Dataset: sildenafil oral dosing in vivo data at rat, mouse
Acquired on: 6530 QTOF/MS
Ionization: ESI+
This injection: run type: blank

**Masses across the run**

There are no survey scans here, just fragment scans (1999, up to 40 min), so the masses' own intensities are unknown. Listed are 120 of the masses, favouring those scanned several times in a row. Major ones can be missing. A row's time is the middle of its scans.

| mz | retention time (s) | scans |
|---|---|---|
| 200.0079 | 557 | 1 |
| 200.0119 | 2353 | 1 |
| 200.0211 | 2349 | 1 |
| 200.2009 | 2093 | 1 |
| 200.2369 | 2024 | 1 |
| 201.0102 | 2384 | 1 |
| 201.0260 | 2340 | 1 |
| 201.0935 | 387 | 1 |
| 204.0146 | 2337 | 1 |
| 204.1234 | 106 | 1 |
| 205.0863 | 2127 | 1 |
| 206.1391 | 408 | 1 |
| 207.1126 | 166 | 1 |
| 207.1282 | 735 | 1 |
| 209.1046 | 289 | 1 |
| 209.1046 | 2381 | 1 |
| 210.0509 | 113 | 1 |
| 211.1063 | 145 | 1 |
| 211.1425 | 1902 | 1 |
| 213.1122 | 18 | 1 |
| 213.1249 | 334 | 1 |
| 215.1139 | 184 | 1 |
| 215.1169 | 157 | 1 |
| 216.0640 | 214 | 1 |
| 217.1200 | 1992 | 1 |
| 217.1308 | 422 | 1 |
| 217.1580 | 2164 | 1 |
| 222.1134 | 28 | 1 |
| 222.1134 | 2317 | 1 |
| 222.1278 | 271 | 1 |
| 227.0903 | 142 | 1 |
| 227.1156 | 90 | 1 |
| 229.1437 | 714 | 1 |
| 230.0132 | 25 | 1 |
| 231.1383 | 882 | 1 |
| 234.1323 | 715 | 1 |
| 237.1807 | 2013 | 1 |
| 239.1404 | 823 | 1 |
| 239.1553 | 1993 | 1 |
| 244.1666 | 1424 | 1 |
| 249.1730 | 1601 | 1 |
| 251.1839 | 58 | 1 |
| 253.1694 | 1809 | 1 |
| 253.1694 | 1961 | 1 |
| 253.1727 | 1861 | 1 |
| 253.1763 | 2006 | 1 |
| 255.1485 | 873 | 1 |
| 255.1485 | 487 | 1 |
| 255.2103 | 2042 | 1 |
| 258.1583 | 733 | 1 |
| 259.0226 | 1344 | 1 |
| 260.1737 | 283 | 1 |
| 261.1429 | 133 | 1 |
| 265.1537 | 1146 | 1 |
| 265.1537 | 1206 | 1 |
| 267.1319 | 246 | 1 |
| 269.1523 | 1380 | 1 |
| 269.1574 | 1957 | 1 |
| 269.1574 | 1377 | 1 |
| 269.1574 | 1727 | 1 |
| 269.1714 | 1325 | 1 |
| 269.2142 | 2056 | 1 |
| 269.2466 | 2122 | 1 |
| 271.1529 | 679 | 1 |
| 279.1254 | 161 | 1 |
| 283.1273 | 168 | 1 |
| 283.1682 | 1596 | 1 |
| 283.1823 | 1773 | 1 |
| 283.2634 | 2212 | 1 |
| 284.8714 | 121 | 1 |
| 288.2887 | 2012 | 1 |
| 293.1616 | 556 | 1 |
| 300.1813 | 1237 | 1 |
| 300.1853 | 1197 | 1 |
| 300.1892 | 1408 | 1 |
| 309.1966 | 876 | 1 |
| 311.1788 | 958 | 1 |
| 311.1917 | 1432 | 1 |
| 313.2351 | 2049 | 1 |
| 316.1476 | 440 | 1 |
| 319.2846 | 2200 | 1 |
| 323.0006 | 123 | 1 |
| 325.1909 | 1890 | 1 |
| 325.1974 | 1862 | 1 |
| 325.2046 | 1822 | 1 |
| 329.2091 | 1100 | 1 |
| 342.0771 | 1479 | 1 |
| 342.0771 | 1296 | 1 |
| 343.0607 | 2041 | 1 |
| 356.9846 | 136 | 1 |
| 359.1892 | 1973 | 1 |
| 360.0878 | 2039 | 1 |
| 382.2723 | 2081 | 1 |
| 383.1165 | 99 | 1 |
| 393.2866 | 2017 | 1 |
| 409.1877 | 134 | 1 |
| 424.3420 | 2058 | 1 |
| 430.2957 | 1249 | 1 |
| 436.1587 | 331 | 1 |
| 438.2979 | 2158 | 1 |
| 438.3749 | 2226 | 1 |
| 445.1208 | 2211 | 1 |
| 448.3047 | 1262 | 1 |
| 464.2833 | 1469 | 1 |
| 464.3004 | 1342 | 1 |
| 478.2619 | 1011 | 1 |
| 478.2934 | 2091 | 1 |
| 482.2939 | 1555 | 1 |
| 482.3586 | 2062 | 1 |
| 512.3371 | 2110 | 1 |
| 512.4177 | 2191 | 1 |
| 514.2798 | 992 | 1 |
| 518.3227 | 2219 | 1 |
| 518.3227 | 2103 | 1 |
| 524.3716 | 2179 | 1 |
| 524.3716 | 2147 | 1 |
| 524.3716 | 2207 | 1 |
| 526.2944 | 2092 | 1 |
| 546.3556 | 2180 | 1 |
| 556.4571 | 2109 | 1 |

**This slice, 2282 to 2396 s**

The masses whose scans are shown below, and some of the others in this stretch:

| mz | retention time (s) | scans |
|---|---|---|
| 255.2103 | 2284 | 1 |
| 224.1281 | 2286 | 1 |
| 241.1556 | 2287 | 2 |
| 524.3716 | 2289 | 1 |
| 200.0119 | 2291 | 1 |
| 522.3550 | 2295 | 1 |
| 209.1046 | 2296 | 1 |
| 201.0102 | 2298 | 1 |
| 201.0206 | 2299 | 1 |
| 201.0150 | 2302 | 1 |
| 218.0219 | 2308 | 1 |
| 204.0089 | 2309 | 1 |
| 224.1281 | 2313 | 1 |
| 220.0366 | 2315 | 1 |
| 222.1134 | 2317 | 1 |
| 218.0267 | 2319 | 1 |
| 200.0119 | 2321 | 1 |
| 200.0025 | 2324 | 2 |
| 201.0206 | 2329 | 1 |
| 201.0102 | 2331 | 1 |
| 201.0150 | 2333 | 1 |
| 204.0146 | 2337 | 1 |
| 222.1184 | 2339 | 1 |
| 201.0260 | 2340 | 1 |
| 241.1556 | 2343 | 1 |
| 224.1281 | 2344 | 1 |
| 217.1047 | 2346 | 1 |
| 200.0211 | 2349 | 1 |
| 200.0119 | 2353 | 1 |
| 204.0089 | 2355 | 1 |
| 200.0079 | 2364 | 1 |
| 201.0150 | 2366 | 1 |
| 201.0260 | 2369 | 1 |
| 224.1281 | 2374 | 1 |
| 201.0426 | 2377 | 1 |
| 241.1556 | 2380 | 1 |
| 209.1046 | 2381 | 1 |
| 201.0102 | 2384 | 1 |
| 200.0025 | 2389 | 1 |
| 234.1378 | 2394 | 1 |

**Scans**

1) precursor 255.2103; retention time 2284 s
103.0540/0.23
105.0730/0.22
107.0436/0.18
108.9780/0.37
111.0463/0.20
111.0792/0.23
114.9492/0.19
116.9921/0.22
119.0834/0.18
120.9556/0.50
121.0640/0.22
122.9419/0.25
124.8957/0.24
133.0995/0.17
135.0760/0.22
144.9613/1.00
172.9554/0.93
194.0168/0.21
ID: By mass alone: 103.0540 C8H7+.

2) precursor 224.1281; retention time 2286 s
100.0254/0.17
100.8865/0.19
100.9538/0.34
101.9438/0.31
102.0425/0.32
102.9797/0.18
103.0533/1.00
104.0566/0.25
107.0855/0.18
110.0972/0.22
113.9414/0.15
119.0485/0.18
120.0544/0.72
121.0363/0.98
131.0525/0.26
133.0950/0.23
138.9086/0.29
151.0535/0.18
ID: Ion formula probably C12H18NO3+. Some main peaks are unassigned, so the spectrum may be mixed.

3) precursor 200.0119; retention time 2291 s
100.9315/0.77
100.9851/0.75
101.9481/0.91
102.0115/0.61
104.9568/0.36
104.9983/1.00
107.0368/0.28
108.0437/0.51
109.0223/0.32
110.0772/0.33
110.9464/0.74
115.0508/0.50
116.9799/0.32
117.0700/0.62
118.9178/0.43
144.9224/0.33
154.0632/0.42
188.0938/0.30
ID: Unknown.

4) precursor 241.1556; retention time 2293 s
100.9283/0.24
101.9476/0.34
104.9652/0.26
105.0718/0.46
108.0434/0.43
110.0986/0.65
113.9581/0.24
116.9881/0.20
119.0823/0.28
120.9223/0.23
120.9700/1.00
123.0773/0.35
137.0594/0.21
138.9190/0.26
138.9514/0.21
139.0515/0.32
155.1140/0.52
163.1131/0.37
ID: Ion formula probably C12H21N2O3+. This scan alone may not settle the call. Some main peaks are unassigned, so the spectrum may be mixed.

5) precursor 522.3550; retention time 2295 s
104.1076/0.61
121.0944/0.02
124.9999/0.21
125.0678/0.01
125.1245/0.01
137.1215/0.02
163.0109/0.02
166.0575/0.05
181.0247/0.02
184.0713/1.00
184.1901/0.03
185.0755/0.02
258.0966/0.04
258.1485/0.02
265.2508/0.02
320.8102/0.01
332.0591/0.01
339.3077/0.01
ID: Composition C26H53NO7P+; not identified further. This scan alone may not settle the call.

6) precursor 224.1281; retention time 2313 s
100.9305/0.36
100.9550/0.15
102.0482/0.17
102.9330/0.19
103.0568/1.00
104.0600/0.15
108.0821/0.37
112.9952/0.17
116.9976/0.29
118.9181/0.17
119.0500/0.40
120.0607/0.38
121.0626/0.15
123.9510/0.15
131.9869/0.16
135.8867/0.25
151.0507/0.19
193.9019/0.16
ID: Ion formula probably C12H18NO3+. Some main peaks are unassigned, so the spectrum may be mixed.

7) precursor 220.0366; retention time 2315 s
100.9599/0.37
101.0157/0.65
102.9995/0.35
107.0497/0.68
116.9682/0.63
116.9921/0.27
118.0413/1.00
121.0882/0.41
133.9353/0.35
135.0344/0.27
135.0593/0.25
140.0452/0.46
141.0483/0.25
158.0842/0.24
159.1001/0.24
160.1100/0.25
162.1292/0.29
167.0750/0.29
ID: By mass alone: 140.0452 C5H6N3O2+, 107.0497 C7H7O+.

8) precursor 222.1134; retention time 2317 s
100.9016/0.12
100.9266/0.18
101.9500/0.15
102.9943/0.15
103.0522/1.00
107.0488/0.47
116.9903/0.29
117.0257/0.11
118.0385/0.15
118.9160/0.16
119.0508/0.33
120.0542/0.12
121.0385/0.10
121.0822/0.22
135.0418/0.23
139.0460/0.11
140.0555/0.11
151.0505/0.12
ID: Ion formula probably C12H16NO3+. This scan alone may not settle the call. Some main peaks are unassigned, so the spectrum may be mixed.

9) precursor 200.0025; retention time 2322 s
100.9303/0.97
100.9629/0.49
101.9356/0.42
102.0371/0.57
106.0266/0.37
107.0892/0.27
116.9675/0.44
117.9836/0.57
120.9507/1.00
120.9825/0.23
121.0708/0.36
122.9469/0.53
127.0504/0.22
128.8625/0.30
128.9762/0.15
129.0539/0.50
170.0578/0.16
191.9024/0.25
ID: Reads as inorganic or metal-containing ion.

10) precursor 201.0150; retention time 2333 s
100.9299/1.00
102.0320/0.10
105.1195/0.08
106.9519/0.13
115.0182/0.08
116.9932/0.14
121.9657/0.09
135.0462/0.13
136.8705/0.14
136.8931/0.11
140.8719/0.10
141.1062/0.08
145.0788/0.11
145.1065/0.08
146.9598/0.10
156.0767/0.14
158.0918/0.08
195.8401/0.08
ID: Unknown.

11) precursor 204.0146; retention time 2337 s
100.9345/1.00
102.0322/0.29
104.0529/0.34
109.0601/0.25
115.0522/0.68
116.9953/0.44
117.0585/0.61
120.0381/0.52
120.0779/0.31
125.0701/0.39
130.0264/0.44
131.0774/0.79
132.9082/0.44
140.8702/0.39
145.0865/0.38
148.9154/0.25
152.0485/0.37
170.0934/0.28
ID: No annotation.

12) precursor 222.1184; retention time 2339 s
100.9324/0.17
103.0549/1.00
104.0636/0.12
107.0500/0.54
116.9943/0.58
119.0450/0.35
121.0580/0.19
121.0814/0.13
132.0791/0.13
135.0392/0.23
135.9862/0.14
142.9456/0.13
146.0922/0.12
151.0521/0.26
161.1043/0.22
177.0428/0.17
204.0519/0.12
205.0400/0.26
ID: By mass alone: 146.0922 C5H12N3O2+.

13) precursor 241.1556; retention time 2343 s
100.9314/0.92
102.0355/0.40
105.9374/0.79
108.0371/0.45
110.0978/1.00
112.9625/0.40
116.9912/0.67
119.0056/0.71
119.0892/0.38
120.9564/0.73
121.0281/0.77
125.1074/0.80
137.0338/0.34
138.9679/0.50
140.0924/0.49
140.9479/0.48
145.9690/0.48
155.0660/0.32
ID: Ion formula probably C12H21N2O3+. This scan alone may not settle the call. Some main peaks are unassigned, so the spectrum may be mixed.

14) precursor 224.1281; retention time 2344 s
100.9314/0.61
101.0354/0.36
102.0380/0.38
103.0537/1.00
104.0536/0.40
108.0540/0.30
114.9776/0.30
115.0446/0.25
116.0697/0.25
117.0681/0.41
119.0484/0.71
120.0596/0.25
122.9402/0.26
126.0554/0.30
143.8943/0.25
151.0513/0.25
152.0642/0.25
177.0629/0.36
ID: Ion formula probably C12H18NO3+. Some main peaks are unassigned, so the spectrum may be mixed.

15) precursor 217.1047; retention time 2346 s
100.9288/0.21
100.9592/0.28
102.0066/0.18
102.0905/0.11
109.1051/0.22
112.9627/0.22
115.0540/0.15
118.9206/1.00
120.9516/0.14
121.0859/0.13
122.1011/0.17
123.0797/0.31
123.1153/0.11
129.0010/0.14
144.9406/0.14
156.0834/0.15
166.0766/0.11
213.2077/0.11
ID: By mass alone: 121.0859 C5H13O3+, 115.0540 C9H7+.

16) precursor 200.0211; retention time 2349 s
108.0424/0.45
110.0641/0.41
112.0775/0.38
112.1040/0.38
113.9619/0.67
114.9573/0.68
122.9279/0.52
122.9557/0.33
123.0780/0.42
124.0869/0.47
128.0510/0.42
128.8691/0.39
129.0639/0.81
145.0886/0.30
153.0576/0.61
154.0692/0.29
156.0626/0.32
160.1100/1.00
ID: Unknown.

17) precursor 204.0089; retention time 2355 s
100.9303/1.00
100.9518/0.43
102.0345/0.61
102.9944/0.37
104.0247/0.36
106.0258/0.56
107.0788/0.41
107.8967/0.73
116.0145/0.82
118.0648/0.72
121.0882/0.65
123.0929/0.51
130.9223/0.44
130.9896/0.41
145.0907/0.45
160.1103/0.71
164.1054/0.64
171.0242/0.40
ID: Unassigned.

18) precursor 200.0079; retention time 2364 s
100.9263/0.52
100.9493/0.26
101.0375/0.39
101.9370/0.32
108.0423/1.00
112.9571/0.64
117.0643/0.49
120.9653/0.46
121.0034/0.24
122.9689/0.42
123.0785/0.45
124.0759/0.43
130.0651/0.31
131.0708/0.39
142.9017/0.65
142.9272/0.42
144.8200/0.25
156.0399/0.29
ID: No confident match or formula.

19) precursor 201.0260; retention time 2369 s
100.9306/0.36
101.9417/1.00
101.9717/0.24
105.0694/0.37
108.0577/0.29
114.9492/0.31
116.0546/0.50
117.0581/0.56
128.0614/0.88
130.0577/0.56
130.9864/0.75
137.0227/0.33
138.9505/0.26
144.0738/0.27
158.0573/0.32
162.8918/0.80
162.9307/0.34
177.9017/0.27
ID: Not annotated.

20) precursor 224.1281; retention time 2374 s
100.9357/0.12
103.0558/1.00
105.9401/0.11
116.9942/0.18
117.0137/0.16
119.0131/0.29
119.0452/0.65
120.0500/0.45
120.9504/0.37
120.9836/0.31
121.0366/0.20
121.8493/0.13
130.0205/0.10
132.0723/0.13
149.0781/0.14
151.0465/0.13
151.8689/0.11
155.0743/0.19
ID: Ion formula probably C12H18NO3+. Some main peaks are unassigned, so the spectrum may be mixed.

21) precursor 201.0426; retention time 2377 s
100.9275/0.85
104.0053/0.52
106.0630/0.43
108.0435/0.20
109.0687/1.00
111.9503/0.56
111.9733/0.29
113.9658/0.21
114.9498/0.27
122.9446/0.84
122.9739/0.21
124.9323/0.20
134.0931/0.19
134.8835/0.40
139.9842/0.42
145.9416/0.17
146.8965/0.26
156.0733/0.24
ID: Reads as inorganic or metal-containing ion.

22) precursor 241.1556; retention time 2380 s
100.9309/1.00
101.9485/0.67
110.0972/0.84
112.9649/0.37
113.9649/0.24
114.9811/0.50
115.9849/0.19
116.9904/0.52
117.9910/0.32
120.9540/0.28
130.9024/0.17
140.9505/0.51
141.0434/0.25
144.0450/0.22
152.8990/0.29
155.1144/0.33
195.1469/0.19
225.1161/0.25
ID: Ion formula probably C12H21N2O3+. This scan alone may not settle the call. Some main peaks are unassigned, so the spectrum may be mixed.

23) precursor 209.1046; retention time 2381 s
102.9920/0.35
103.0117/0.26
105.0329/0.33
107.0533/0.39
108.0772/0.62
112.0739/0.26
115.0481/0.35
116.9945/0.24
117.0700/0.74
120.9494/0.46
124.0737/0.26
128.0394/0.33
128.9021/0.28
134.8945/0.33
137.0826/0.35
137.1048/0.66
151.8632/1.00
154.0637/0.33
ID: By mass alone: 117.0700 C9H9+.

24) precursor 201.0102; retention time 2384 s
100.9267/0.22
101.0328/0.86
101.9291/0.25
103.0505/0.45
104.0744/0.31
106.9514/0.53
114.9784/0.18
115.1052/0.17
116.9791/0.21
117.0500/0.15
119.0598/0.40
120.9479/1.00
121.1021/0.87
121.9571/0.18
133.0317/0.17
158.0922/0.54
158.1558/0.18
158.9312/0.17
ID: Not annotated.

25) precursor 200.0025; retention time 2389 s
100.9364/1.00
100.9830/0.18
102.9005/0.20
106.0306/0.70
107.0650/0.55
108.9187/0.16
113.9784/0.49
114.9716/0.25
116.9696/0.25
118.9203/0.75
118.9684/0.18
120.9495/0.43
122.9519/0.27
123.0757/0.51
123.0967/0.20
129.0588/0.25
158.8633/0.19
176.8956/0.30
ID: Reads as inorganic or metal-containing ion.

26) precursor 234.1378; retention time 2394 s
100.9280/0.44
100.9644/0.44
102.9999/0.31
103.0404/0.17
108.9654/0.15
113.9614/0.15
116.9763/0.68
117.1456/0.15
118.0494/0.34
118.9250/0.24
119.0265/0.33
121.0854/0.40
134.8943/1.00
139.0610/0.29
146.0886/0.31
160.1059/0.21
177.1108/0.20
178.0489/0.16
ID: No confident match or formula.

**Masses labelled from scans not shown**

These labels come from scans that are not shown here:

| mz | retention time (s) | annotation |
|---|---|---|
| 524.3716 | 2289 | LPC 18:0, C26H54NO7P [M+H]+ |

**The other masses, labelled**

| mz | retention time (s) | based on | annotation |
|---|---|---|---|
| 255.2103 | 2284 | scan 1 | not assigned |
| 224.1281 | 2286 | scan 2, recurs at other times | tentatively C12H18NO3+ (the spectrum may be mixed) (perhaps background, or a peak's tail) |
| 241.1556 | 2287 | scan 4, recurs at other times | tentatively C12H21N2O3+ (the spectrum may be mixed) (perhaps background, or a peak's tail) |
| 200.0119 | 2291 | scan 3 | not assigned |
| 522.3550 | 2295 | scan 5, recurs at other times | probably C26H53NO7P+ (perhaps background, or a peak's tail) |
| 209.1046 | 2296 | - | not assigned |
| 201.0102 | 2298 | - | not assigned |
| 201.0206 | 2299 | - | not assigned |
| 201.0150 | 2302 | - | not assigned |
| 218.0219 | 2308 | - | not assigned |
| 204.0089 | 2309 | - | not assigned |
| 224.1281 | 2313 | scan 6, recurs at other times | tentatively C12H18NO3+ (the spectrum may be mixed) (perhaps background, or a peak's tail) |
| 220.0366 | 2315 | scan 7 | not assigned |
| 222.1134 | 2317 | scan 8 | tentatively C12H16NO3+ (the spectrum may be mixed) |
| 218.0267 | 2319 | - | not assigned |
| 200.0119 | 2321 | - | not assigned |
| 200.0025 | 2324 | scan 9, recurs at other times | probably an inorganic or metal-containing ion (perhaps background, or a peak's tail) |
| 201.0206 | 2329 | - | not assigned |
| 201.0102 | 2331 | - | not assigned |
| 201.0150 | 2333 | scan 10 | not assigned |
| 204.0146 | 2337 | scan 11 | not assigned |
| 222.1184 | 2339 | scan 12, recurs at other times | not assigned (perhaps background, or a peak's tail) |
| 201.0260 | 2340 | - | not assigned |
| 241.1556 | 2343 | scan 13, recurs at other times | tentatively C12H21N2O3+ (the spectrum may be mixed) (perhaps background, or a peak's tail) |
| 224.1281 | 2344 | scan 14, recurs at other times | tentatively C12H18NO3+ (the spectrum may be mixed) (perhaps background, or a peak's tail) |
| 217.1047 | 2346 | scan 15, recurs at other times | not assigned (perhaps background, or a peak's tail) |
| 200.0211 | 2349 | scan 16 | not assigned |
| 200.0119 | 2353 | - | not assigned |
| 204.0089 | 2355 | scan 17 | not assigned |
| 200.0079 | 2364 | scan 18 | not assigned |
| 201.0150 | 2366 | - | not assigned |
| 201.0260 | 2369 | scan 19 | not assigned |
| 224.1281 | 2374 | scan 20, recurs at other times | tentatively C12H18NO3+ (the spectrum may be mixed) (perhaps background, or a peak's tail) |
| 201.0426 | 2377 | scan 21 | probably an inorganic or metal-containing ion |
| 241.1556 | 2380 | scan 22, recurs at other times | tentatively C12H21N2O3+ (the spectrum may be mixed) (perhaps background, or a peak's tail) |
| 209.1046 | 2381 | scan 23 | not assigned |
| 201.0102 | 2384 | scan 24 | not assigned |
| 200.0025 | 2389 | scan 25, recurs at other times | probably an inorganic or metal-containing ion (perhaps background, or a peak's tail) |
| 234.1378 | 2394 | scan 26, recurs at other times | not assigned (perhaps background, or a peak's tail) |